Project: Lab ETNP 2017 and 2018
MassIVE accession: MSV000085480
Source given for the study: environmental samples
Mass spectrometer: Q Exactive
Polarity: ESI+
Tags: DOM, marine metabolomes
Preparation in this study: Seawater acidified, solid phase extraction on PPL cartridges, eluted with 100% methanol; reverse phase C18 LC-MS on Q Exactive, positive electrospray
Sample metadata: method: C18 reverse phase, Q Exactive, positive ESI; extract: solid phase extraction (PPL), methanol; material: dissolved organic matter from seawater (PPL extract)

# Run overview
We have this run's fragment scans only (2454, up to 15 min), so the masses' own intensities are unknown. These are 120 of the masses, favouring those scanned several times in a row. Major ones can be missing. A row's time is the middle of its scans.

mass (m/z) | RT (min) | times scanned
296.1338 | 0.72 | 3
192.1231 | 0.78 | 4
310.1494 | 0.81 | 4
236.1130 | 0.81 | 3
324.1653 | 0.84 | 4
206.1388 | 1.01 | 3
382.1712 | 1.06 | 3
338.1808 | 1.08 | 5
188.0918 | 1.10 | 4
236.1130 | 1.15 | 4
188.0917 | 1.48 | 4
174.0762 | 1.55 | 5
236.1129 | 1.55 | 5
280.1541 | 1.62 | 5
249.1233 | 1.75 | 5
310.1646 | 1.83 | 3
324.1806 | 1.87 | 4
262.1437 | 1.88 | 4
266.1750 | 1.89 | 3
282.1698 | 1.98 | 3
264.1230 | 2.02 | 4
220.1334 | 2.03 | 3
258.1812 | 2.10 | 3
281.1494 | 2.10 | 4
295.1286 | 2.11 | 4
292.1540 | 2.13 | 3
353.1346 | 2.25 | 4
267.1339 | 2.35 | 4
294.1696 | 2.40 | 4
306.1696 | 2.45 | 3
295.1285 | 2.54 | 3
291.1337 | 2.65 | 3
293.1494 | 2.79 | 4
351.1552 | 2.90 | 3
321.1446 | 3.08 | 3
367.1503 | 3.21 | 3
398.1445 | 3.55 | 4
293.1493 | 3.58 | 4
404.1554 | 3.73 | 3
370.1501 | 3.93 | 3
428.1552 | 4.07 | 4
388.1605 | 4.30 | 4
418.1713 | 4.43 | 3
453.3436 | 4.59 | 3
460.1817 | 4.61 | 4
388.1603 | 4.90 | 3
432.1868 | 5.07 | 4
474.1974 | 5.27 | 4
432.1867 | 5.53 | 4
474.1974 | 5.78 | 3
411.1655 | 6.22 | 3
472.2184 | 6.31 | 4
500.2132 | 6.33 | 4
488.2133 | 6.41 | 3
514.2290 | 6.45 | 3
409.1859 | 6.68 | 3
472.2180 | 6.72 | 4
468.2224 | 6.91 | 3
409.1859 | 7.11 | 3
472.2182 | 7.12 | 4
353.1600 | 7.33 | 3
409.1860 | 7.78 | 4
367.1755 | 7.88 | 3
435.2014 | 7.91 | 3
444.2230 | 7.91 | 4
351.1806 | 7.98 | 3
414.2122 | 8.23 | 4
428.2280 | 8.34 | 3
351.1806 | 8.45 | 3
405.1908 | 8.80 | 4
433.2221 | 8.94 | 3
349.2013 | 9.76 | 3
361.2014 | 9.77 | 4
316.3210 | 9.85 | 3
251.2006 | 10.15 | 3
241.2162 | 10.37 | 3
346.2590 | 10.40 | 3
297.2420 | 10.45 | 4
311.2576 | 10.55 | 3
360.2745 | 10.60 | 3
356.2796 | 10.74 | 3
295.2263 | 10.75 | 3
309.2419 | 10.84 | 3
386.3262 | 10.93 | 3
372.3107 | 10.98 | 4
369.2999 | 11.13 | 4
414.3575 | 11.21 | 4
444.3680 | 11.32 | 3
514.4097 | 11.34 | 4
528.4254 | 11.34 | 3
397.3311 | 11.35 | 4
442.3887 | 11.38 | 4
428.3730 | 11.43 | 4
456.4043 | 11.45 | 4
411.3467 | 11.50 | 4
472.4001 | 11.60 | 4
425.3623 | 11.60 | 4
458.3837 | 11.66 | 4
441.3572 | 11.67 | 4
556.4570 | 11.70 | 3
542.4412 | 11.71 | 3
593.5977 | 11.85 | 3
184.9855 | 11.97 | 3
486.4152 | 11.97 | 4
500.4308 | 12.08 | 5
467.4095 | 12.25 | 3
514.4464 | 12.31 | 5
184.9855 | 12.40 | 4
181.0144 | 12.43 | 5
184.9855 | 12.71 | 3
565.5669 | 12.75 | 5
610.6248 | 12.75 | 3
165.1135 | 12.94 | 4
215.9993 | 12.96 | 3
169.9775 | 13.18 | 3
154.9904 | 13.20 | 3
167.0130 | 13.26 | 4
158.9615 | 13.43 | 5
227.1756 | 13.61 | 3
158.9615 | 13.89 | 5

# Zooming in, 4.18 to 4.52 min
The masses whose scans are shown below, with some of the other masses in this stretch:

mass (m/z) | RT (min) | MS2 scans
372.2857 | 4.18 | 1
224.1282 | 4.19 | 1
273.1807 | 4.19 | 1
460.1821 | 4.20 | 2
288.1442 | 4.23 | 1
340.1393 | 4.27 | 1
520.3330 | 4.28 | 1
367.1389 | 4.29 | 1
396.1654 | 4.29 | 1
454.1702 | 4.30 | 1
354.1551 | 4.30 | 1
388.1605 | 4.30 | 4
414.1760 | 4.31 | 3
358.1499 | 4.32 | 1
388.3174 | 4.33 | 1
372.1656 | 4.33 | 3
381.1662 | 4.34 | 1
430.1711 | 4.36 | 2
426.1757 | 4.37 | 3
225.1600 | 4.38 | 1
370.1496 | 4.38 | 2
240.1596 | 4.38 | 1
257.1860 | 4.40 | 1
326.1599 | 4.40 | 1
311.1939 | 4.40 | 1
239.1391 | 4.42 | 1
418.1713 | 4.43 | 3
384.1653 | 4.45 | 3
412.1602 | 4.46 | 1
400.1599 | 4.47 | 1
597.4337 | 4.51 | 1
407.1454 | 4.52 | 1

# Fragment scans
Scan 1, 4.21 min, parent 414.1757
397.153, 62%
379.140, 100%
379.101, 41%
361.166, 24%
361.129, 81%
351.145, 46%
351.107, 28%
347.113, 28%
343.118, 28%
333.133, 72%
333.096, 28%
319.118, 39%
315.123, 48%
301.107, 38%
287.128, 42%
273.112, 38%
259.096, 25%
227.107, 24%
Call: Likely formula C19H24O9 ([M+NH4]+, ion C19H28NO9+). (p = 0.97).
Peaks:
- m/z 379.140 C19H23O8+ loss of H2O + NH3
- m/z 361.129 C19H21O7+ loss of 2 H2O + NH3
- m/z 351.145 C18H23O7+ loss of CH5NO2
- m/z 351.107 C17H19O8+
- m/z 347.113 C18H19O7+
- m/z 343.118 C19H19O6+
- m/z 333.133 C18H21O6+
- m/z 333.096 C17H17O7+
- m/z 319.118 C17H19O6+
- m/z 315.123 C18H19O5+
- m/z 301.107 C17H17O5+
- m/z 287.128 C17H19O4+
- m/z 273.112 C16H17O4+
- m/z 227.107 C15H15O2+

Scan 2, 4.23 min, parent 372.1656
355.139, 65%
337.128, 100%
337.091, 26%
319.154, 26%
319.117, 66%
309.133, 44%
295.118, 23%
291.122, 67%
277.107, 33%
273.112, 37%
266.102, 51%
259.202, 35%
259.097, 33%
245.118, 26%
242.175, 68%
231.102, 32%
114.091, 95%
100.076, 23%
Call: Ion formula C17H26NO8+; adduct and structure open. (p = 1.00).
Peaks:
- m/z 355.139 C17H23O8+ loss of NH3
- m/z 337.128 C17H21O7+ loss of H2O + NH3
- m/z 319.117 C17H19O6+ loss of 2 H2O + NH3
- m/z 309.133 C16H21O6+ loss of CH5NO2
- m/z 295.118 C15H19O6+ loss of C2H7NO2
- m/z 291.122 C16H19O5+
- m/z 277.107 C15H17O5+
- m/z 273.112 C16H17O4+
- m/z 266.102 C13H16NO5+
- m/z 259.097 C15H15O4+
- m/z 245.118 C15H17O3+
- m/z 242.175 C13H24NO3+
- m/z 231.102 C14H15O3+

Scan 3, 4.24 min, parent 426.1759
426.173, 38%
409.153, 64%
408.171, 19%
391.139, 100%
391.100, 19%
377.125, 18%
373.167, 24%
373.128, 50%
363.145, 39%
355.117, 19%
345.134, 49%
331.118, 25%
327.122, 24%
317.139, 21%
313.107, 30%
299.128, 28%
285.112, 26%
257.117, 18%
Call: Likely formula C20H24O9 ([M+NH4]+, ion C20H28NO9+). (p = 0.94).
Peaks:
- m/z 426.173 precursor
- m/z 391.139 C20H23O8+ loss of H2O + NH3
- m/z 377.125 C19H21O8+
- m/z 373.128 C20H21O7+ loss of 2 H2O + NH3
- m/z 363.145 C19H23O7+ loss of CH5NO2
- m/z 355.117 C20H19O6+
- m/z 345.134 C19H21O6+
- m/z 331.118 C18H19O6+
- m/z 327.122 C19H19O5+
- m/z 317.139 C18H21O5+
- m/z 313.107 C18H17O5+
- m/z 299.128 C18H19O4+
- m/z 285.112 C17H17O4+
- m/z 257.117 C16H17O3+

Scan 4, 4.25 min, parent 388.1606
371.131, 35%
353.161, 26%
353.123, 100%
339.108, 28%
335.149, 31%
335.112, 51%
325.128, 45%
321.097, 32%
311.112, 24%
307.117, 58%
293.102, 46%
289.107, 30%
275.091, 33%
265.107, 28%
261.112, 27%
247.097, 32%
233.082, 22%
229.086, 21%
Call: Likely formula C17H22O9 ([M+NH4]+, ion C17H26NO9+). (p = 0.98). Likely class: Prenol lipids.
Peaks:
- m/z 353.123 C17H21O8+ loss of H2O + NH3
- m/z 339.108 C16H19O8+
- m/z 335.112 C17H19O7+ loss of 2 H2O + NH3
- m/z 325.128 C16H21O7+ loss of CH5NO2
- m/z 321.097 C16H17O7+
- m/z 311.112 C15H19O7+ loss of C2H7NO2
- m/z 307.117 C16H19O6+
- m/z 293.102 C15H17O6+
- m/z 289.107 C16H17O5+
- m/z 275.091 C15H15O5+
- m/z 265.107 C14H17O5+
- m/z 261.112 C15H17O4+
- m/z 247.097 C14H15O4+
- m/z 229.086 C14H13O3+

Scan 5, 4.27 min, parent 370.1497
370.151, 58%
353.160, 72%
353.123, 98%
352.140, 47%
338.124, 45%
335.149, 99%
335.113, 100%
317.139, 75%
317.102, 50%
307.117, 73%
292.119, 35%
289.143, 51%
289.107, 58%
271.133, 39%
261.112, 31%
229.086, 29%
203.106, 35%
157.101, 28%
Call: Ion formula C17H24NO8+; adduct and structure open. (p = 0.99).
Peaks:
- m/z 370.151 precursor
- m/z 353.123 C17H21O8+ loss of NH3
- m/z 352.140 C17H22NO7+ loss of H2O
- m/z 338.124 C16H20NO7+ loss of CH4O
- m/z 335.113 C17H19O7+ loss of H2O + NH3
- m/z 317.102 C17H17O6+ loss of 2 H2O + NH3
- m/z 307.117 C16H19O6+ loss of CH5NO2
- m/z 292.119 C15H18NO5+ loss of C2H6O3
- m/z 289.107 C16H17O5+
- m/z 261.112 C15H17O4+
- m/z 229.086 C14H13O3+
- m/z 203.106 C13H15O2+
- m/z 157.101 C12H13+

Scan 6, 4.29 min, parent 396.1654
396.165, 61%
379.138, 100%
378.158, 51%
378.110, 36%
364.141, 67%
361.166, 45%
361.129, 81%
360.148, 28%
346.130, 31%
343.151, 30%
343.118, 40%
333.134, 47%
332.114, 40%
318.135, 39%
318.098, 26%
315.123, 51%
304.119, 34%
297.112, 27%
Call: Ion formula C19H26NO8+; adduct and structure open. (p = 0.97).
Peaks:
- m/z 396.165 precursor
- m/z 379.138 C19H23O8+ loss of NH3
- m/z 361.129 C19H21O7+ loss of H2O + NH3
- m/z 343.118 C19H19O6+ loss of 2 H2O + NH3
- m/z 333.134 C18H21O6+ loss of CH5NO2
- m/z 332.114 C17H18NO6+
- m/z 318.098 C16H16NO6+
- m/z 315.123 C18H19O5+
- m/z 304.119 C16H18NO5+ loss of C3H8O3
- m/z 297.112 C18H17O4+

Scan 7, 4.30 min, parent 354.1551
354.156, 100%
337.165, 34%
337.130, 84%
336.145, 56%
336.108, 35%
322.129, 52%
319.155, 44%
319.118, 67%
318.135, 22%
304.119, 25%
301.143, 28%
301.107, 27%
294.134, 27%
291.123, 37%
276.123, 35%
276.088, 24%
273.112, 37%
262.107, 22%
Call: Ion formula C17H24NO7+; adduct and structure open. (p = 0.91).
Peaks:
- m/z 354.156 precursor
- m/z 337.130 C17H21O7+ loss of NH3
- m/z 336.145 C17H22NO6+ loss of H2O
- m/z 322.129 C16H20NO6+ loss of CH4O
- m/z 319.118 C17H19O6+ loss of H2O + NH3
- m/z 318.135 C17H20NO5+ loss of 2 H2O
- m/z 304.119 C16H18NO5+
- m/z 301.107 C17H17O5+ loss of 2 H2O + NH3
- m/z 294.134 C15H20NO5+ loss of C2H4O2
- m/z 291.123 C16H19O5+ loss of CH5NO2
- m/z 276.123 C15H18NO4+ loss of C2H6O3
- m/z 276.088 C14H14NO5+
- m/z 273.112 C16H17O4+
- m/z 262.107 C14H16NO4+ loss of C3H8O3

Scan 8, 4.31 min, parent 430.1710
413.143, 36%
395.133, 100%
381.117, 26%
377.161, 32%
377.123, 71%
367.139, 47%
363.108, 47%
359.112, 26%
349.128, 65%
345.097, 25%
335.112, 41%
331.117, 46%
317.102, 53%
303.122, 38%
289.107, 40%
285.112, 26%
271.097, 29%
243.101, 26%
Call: Likely formula C19H24O10 ([M+NH4]+, ion C19H28NO10+). (p = 0.98).
Peaks:
- m/z 413.143 C19H25O10+ loss of NH3
- m/z 395.133 C19H23O9+ loss of H2O + NH3
- m/z 381.117 C18H21O9+
- m/z 377.123 C19H21O8+ loss of 2 H2O + NH3
- m/z 367.139 C18H23O8+ loss of CH5NO2
- m/z 363.108 C18H19O8+
- m/z 359.112 C19H19O7+
- m/z 349.128 C18H21O7+
- m/z 345.097 C18H17O7+
- m/z 335.112 C17H19O7+
- m/z 331.117 C18H19O6+
- m/z 317.102 C17H17O6+
- m/z 303.122 C17H19O5+
- m/z 289.107 C16H17O5+
- m/z 285.112 C17H17O4+
- m/z 271.097 C16H15O4+

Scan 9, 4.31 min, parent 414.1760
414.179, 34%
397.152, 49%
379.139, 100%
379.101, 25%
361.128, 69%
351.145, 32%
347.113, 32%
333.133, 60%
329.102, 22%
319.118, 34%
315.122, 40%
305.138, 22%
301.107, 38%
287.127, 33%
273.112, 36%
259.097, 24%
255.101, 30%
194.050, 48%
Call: Likely formula C19H24O9 ([M+NH4]+, ion C19H28NO9+). (p = 0.95).
Peaks:
- m/z 414.179 precursor
- m/z 379.139 C19H23O8+ loss of H2O + NH3
- m/z 361.128 C19H21O7+ loss of 2 H2O + NH3
- m/z 351.145 C18H23O7+ loss of CH5NO2
- m/z 347.113 C18H19O7+
- m/z 333.133 C18H21O6+
- m/z 329.102 C18H17O6+
- m/z 319.118 C17H19O6+
- m/z 315.122 C18H19O5+
- m/z 305.138 C17H21O5+
- m/z 301.107 C17H17O5+
- m/z 287.127 C17H19O4+
- m/z 273.112 C16H17O4+
- m/z 255.101 C16H15O3+

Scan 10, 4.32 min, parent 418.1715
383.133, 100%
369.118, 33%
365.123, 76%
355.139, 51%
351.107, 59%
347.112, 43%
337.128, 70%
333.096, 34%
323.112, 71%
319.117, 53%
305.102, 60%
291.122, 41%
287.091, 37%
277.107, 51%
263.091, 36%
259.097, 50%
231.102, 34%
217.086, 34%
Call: Likely formula C18H24O10 ([M+NH4]+, ion C18H28NO10+). (p = 0.95).
Peaks:
- m/z 383.133 C18H23O9+ loss of H2O + NH3
- m/z 369.118 C17H21O9+
- m/z 365.123 C18H21O8+ loss of 2 H2O + NH3
- m/z 355.139 C17H23O8+ loss of CH5NO2
- m/z 351.107 C17H19O8+
- m/z 347.112 C18H19O7+
- m/z 337.128 C17H21O7+
- m/z 333.096 C17H17O7+
- m/z 323.112 C16H19O7+
- m/z 319.117 C17H19O6+
- m/z 305.102 C16H17O6+
- m/z 291.122 C16H19O5+
- m/z 287.091 C16H15O5+
- m/z 277.107 C15H17O5+
- m/z 259.097 C15H15O4+
- m/z 217.086 C13H13O3+

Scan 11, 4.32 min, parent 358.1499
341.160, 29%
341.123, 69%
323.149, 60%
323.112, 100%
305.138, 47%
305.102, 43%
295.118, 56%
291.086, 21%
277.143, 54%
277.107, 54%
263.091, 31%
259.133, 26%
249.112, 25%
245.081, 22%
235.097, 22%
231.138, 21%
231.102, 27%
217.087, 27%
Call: Ion formula C16H24NO8+; adduct and structure open. (p = 1.00).
Peaks:
- m/z 341.123 C16H21O8+ loss of NH3
- m/z 323.112 C16H19O7+ loss of H2O + NH3
- m/z 305.102 C16H17O6+ loss of 2 H2O + NH3
- m/z 295.118 C15H19O6+ loss of CH5NO2
- m/z 291.086 C15H15O6+
- m/z 277.107 C15H17O5+
- m/z 263.091 C14H15O5+
- m/z 249.112 C14H17O4+
- m/z 245.081 C14H13O4+
- m/z 235.097 C13H15O4+
- m/z 231.138 C15H19O2+
- m/z 231.102 C14H15O3+
- m/z 217.087 C13H13O3+

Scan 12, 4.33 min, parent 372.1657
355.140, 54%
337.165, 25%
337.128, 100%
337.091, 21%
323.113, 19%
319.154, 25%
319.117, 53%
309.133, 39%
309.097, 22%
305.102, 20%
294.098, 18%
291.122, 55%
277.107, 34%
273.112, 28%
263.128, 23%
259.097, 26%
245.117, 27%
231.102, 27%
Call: Likely formula C17H22O8 ([M+NH4]+, ion C17H26NO8+). (p = 0.98).
Peaks:
- m/z 355.140 C17H23O8+ loss of NH3
- m/z 337.128 C17H21O7+ loss of H2O + NH3
- m/z 323.113 C16H19O7+
- m/z 319.117 C17H19O6+ loss of 2 H2O + NH3
- m/z 309.133 C16H21O6+ loss of CH5NO2
- m/z 309.097 C15H17O7+
- m/z 305.102 C16H17O6+
- m/z 294.098 C14H16NO6+
- m/z 291.122 C16H19O5+
- m/z 277.107 C15H17O5+
- m/z 273.112 C16H17O4+
- m/z 263.128 C15H19O4+
- m/z 259.097 C15H15O4+
- m/z 245.117 C15H17O3+
- m/z 231.102 C14H15O3+

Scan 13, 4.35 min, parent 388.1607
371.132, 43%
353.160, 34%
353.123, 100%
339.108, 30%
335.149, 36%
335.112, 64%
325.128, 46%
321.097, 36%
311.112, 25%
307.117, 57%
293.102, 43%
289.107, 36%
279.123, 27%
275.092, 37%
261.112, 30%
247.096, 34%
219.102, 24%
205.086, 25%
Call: Likely formula C17H22O9 ([M+NH4]+, ion C17H26NO9+). (p = 0.96). Likely class: Prenol lipids.
Peaks:
- m/z 371.132 C17H23O9+ loss of NH3
- m/z 353.123 C17H21O8+ loss of H2O + NH3
- m/z 339.108 C16H19O8+
- m/z 335.112 C17H19O7+ loss of 2 H2O + NH3
- m/z 325.128 C16H21O7+ loss of CH5NO2
- m/z 321.097 C16H17O7+
- m/z 311.112 C15H19O7+ loss of C2H7NO2
- m/z 307.117 C16H19O6+
- m/z 293.102 C15H17O6+
- m/z 289.107 C16H17O5+
- m/z 279.123 C15H19O5+
- m/z 275.092 C15H15O5+
- m/z 261.112 C15H17O4+
- m/z 247.096 C14H15O4+
- m/z 219.102 C13H15O3+
- m/z 205.086 C12H13O3+

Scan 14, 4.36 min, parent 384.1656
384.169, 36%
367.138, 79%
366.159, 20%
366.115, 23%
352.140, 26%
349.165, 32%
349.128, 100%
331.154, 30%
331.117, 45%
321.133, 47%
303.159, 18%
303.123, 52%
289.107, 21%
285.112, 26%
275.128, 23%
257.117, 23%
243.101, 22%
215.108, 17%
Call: Ion formula C18H26NO8+; adduct and structure open. (p = 1.00).
Peaks:
- m/z 384.169 precursor
- m/z 367.138 C18H23O8+ loss of NH3
- m/z 352.140 C17H22NO7+ loss of CH4O
- m/z 349.128 C18H21O7+ loss of H2O + NH3
- m/z 331.117 C18H19O6+ loss of 2 H2O + NH3
- m/z 321.133 C17H21O6+ loss of CH5NO2
- m/z 303.123 C17H19O5+
- m/z 289.107 C16H17O5+
- m/z 285.112 C17H17O4+
- m/z 275.128 C16H19O4+
- m/z 257.117 C16H17O3+
- m/z 243.101 C15H15O3+
- m/z 215.108 C14H15O2+

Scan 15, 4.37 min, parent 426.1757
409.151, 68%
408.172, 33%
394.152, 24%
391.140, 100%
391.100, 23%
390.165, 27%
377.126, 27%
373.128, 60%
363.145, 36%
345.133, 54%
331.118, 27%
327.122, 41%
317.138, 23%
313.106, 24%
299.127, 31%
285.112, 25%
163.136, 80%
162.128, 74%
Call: Ion formula C20H28NO9+; adduct and structure open. (p = 0.99).
Peaks:
- m/z 409.151 C20H25O9+ loss of NH3
- m/z 394.152 C19H24NO8+ loss of CH4O
- m/z 391.140 C20H23O8+ loss of H2O + NH3
- m/z 373.128 C20H21O7+ loss of 2 H2O + NH3
- m/z 363.145 C19H23O7+ loss of CH5NO2
- m/z 345.133 C19H21O6+
- m/z 331.118 C18H19O6+
- m/z 327.122 C19H19O5+
- m/z 317.138 C18H21O5+
- m/z 313.106 C18H17O5+
- m/z 299.127 C18H19O4+
- m/z 285.112 C17H17O4+
- m/z 163.136 C11H17N+•
- m/z 162.128 C11H16N+

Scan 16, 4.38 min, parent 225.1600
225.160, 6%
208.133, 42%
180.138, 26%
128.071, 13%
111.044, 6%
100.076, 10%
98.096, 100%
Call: Ion formula C12H21N2O2+; adduct and structure open. (p = 0.99).
Peaks:
- m/z 225.160 precursor
- m/z 208.133 C12H18NO2+ loss of NH3
- m/z 180.138 C11H18NO+ loss of CH3NO
- m/z 128.071 C6H10NO2+ loss of C6H11N
- m/z 111.044 C6H7O2+
- m/z 100.076 C5H10NO+
- m/z 98.096 C6H12N+

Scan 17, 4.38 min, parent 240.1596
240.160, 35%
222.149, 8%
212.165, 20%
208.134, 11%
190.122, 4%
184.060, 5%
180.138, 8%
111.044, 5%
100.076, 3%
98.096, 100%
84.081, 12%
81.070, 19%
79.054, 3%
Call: Ion formula C13H22NO3+; adduct and structure open. (p = 1.00).
Peaks:
- m/z 240.160 precursor
- m/z 222.149 C13H20NO2+ loss of H2O
- m/z 212.165 C12H22NO2+ loss of CO
- m/z 208.134 C12H18NO2+ loss of CH4O
- m/z 190.122 C12H16NO+
- m/z 180.138 C11H18NO+ loss of C2H4O2
- m/z 111.044 C6H7O2+
- m/z 98.096 C6H12N+
- m/z 84.081 C5H10N+
- m/z 81.070 C6H9+

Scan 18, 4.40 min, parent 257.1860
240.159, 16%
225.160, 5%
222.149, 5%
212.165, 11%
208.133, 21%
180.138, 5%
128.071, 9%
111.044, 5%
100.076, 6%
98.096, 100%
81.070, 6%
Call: Likely formula C13H24N2O3 ([M+H]+, ion C13H25N2O3+). (p = 0.89).
Peaks:
- m/z 240.159 C13H22NO3+ loss of NH3
- m/z 225.160 C12H21N2O2+ loss of CH4O
- m/z 222.149 C13H20NO2+ loss of H2O + NH3
- m/z 212.165 C12H22NO2+ loss of CH3NO
- m/z 208.133 C12H18NO2+
- m/z 180.138 C11H18NO+ loss of C2H7NO2
- m/z 128.071 C6H10NO2+
- m/z 111.044 C6H7O2+
- m/z 100.076 C5H10NO+
- m/z 98.096 C6H12N+
- m/z 81.070 C6H9+

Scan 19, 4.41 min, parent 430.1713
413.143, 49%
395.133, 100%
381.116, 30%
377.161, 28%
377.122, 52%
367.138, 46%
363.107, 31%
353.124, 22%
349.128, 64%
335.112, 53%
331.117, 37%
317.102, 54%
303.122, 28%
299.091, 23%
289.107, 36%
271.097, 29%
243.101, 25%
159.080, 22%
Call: Likely formula C19H24O10 ([M+NH4]+, ion C19H28NO10+). (p = 0.98).
Peaks:
- m/z 413.143 C19H25O10+ loss of NH3
- m/z 395.133 C19H23O9+ loss of H2O + NH3
- m/z 377.122 C19H21O8+ loss of 2 H2O + NH3
- m/z 367.138 C18H23O8+ loss of CH5NO2
- m/z 363.107 C18H19O8+
- m/z 353.124 C17H21O8+ loss of C2H7NO2
- m/z 349.128 C18H21O7+
- m/z 335.112 C17H19O7+
- m/z 331.117 C18H19O6+
- m/z 317.102 C17H17O6+
- m/z 303.122 C17H19O5+
- m/z 299.091 C17H15O5+
- m/z 289.107 C16H17O5+
- m/z 271.097 C16H15O4+
- m/z 159.080 C11H11O+

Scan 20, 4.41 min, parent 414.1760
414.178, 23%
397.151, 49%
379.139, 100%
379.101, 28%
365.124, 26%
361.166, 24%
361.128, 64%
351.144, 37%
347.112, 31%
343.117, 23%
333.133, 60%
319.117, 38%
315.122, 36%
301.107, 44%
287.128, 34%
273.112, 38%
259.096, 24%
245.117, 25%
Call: Likely formula C19H24O9 ([M+NH4]+, ion C19H28NO9+). (p = 0.96).
Peaks:
- m/z 414.178 precursor
- m/z 397.151 C19H25O9+ loss of NH3
- m/z 379.139 C19H23O8+ loss of H2O + NH3
- m/z 365.124 C18H21O8+
- m/z 361.128 C19H21O7+ loss of 2 H2O + NH3
- m/z 351.144 C18H23O7+ loss of CH5NO2
- m/z 347.112 C18H19O7+
- m/z 343.117 C19H19O6+
- m/z 333.133 C18H21O6+
- m/z 319.117 C17H19O6+
- m/z 315.122 C18H19O5+
- m/z 301.107 C17H17O5+
- m/z 287.128 C17H19O4+
- m/z 273.112 C16H17O4+
- m/z 245.117 C15H17O3+

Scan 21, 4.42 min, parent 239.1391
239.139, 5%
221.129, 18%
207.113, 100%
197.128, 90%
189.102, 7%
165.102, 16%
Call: Likely formula C12H18N2O3 ([M+H]+, ion C12H19N2O3+). (p = 0.92).
Peaks:
- m/z 239.139 precursor
- m/z 221.129 C12H17N2O2+ loss of H2O
- m/z 207.113 C11H15N2O2+ loss of CH4O
- m/z 197.128 C10H17N2O2+ loss of C2H2O
- m/z 189.102 C11H13N2O+
- m/z 165.102 C9H13N2O+ loss of C3H6O2

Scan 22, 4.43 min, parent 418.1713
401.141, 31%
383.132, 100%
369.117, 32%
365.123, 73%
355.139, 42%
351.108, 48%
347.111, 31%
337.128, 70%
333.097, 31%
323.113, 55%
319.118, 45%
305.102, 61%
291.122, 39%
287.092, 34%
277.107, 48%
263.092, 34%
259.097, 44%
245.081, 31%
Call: Likely formula C18H24O10 ([M+NH4]+, ion C18H28NO10+). (p = 0.94).
Peaks:
- m/z 383.132 C18H23O9+ loss of H2O + NH3
- m/z 369.117 C17H21O9+
- m/z 365.123 C18H21O8+ loss of 2 H2O + NH3
- m/z 355.139 C17H23O8+ loss of CH5NO2
- m/z 351.108 C17H19O8+
- m/z 347.111 C18H19O7+
- m/z 337.128 C17H21O7+
- m/z 333.097 C17H17O7+
- m/z 323.113 C16H19O7+
- m/z 319.118 C17H19O6+
- m/z 305.102 C16H17O6+
- m/z 291.122 C16H19O5+
- m/z 287.092 C16H15O5+
- m/z 277.107 C15H17O5+
- m/z 259.097 C15H15O4+

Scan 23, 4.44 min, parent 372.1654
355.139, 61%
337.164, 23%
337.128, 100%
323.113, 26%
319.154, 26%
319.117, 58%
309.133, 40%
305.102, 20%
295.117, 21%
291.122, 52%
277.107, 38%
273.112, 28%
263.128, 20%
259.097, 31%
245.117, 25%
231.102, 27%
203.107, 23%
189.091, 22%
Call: Likely formula C17H22O8 ([M+NH4]+, ion C17H26NO8+). (p = 0.98).
Peaks:
- m/z 355.139 C17H23O8+ loss of NH3
- m/z 337.128 C17H21O7+ loss of H2O + NH3
- m/z 323.113 C16H19O7+
- m/z 319.117 C17H19O6+ loss of 2 H2O + NH3
- m/z 309.133 C16H21O6+ loss of CH5NO2
- m/z 305.102 C16H17O6+
- m/z 295.117 C15H19O6+ loss of C2H7NO2
- m/z 291.122 C16H19O5+
- m/z 277.107 C15H17O5+
- m/z 273.112 C16H17O4+
- m/z 263.128 C15H19O4+
- m/z 259.097 C15H15O4+
- m/z 245.117 C15H17O3+
- m/z 231.102 C14H15O3+
- m/z 203.107 C13H15O2+
- m/z 189.091 C12H13O2+

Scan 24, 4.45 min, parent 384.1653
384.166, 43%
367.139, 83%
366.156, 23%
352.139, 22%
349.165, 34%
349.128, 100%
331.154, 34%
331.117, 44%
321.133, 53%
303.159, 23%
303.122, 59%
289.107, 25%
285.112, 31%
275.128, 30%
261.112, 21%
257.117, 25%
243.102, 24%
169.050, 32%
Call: Ion formula C18H26NO8+; adduct and structure open. (p = 1.00).
Peaks:
- m/z 384.166 precursor
- m/z 367.139 C18H23O8+ loss of NH3
- m/z 366.156 C18H24NO7+ loss of H2O
- m/z 352.139 C17H22NO7+ loss of CH4O
- m/z 349.128 C18H21O7+ loss of H2O + NH3
- m/z 331.117 C18H19O6+ loss of 2 H2O + NH3
- m/z 321.133 C17H21O6+ loss of CH5NO2
- m/z 303.122 C17H19O5+
- m/z 289.107 C16H17O5+
- m/z 285.112 C17H17O4+
- m/z 275.128 C16H19O4+
- m/z 261.112 C15H17O4+
- m/z 257.117 C16H17O3+
- m/z 243.102 C15H15O3+
- m/z 169.050 C8H9O4+

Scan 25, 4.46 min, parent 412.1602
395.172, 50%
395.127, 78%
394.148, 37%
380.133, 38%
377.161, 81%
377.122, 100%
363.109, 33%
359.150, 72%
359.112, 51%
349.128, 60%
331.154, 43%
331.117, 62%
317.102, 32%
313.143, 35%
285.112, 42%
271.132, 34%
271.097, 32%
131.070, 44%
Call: Ion formula C19H26NO9+; adduct and structure open. (p = 0.94).
Peaks:
- m/z 394.148 C19H24NO8+ loss of H2O
- m/z 380.133 C18H22NO8+ loss of CH4O
- m/z 377.122 C19H21O8+ loss of H2O + NH3
- m/z 363.109 C18H19O8+
- m/z 359.112 C19H19O7+ loss of 2 H2O + NH3
- m/z 349.128 C18H21O7+ loss of CH5NO2
- m/z 331.117 C18H19O6+
- m/z 317.102 C17H17O6+
- m/z 285.112 C17H17O4+
- m/z 271.132 C17H19O3+
- m/z 271.097 C16H15O4+
- m/z 131.070 C6H11O3+

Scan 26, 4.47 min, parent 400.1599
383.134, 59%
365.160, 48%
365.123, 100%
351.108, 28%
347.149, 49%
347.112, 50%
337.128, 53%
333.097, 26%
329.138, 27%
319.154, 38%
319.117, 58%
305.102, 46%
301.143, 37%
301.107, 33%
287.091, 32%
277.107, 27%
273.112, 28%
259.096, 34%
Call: Ion formula C18H26NO9+; adduct and structure open. (p = 1.00).
Peaks:
- m/z 383.134 C18H23O9+ loss of NH3
- m/z 365.123 C18H21O8+ loss of H2O + NH3
- m/z 351.108 C17H19O8+
- m/z 347.112 C18H19O7+ loss of 2 H2O + NH3
- m/z 337.128 C17H21O7+ loss of CH5NO2
- m/z 333.097 C17H17O7+
- m/z 319.117 C17H19O6+
- m/z 305.102 C16H17O6+
- m/z 301.107 C17H17O5+
- m/z 287.091 C16H15O5+
- m/z 277.107 C15H17O5+
- m/z 273.112 C16H17O4+
- m/z 259.096 C15H15O4+

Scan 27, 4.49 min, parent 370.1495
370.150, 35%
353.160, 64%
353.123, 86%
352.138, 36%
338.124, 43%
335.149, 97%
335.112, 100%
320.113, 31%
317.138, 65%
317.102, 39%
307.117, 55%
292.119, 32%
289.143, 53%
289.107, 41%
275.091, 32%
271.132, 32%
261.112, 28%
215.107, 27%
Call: Ion formula C17H24NO8+; adduct and structure open. (p = 0.99).
Peaks:
- m/z 370.150 precursor
- m/z 353.123 C17H21O8+ loss of NH3
- m/z 352.138 C17H22NO7+ loss of H2O
- m/z 338.124 C16H20NO7+ loss of CH4O
- m/z 335.112 C17H19O7+ loss of H2O + NH3
- m/z 320.113 C16H18NO6+
- m/z 317.102 C17H17O6+ loss of 2 H2O + NH3
- m/z 307.117 C16H19O6+ loss of CH5NO2
- m/z 292.119 C15H18NO5+ loss of C2H6O3
- m/z 289.107 C16H17O5+
- m/z 275.091 C15H15O5+
- m/z 261.112 C15H17O4+
- m/z 215.107 C14H15O2+

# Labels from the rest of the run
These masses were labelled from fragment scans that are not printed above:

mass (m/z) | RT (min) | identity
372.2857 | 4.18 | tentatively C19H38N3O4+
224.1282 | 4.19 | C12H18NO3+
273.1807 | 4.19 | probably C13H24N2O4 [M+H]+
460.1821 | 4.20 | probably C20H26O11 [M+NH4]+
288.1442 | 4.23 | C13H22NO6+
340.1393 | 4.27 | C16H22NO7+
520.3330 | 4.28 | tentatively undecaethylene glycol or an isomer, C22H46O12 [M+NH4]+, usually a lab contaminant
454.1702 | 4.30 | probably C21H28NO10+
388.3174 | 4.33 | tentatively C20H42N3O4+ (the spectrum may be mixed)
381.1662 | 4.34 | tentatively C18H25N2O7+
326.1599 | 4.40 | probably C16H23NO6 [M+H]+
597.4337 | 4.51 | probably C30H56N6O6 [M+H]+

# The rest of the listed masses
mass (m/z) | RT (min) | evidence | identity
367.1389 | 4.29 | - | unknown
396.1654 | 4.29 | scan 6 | C19H26NO8+
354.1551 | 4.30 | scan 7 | C17H24NO7+
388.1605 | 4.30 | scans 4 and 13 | probably C17H22O9 [M+NH4]+
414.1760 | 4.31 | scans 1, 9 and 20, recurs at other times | probably C19H24O9 [M+NH4]+ (perhaps background, or a peak's tail)
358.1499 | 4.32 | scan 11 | C16H24NO8+
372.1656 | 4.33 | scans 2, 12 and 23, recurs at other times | probably C17H22O8 [M+NH4]+ (perhaps background, or a peak's tail)
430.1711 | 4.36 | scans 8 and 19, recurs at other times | probably C19H24O10 [M+NH4]+ (perhaps background, or a peak's tail)
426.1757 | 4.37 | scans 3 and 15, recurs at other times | probably C20H24O9 [M+NH4]+ (perhaps background, or a peak's tail)
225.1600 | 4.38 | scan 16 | C12H21N2O2+
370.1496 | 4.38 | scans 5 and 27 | C17H24NO8+
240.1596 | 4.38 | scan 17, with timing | probably [M+H-NH3]+ of the molecule that gives 257.1860 (C13H24N2O3)
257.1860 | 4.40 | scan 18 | probably C13H24N2O3 [M+H]+
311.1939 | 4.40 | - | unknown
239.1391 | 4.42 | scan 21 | probably C12H18N2O3 [M+H]+
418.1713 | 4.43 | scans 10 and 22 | probably C18H24O10 [M+NH4]+
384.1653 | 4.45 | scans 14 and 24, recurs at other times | C18H26NO8+ (perhaps background, or a peak's tail)
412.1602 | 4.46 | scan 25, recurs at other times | C19H26NO9+ (perhaps background, or a peak's tail)
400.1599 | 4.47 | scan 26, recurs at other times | C18H26NO9+ (perhaps background, or a peak's tail)
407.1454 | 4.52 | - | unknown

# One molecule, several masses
- At 4.40 min, 2 masses probably come from one molecule, C13H24N2O3: 257.1860 [M+H]+ and 240.1596 [M+H-NH3]+.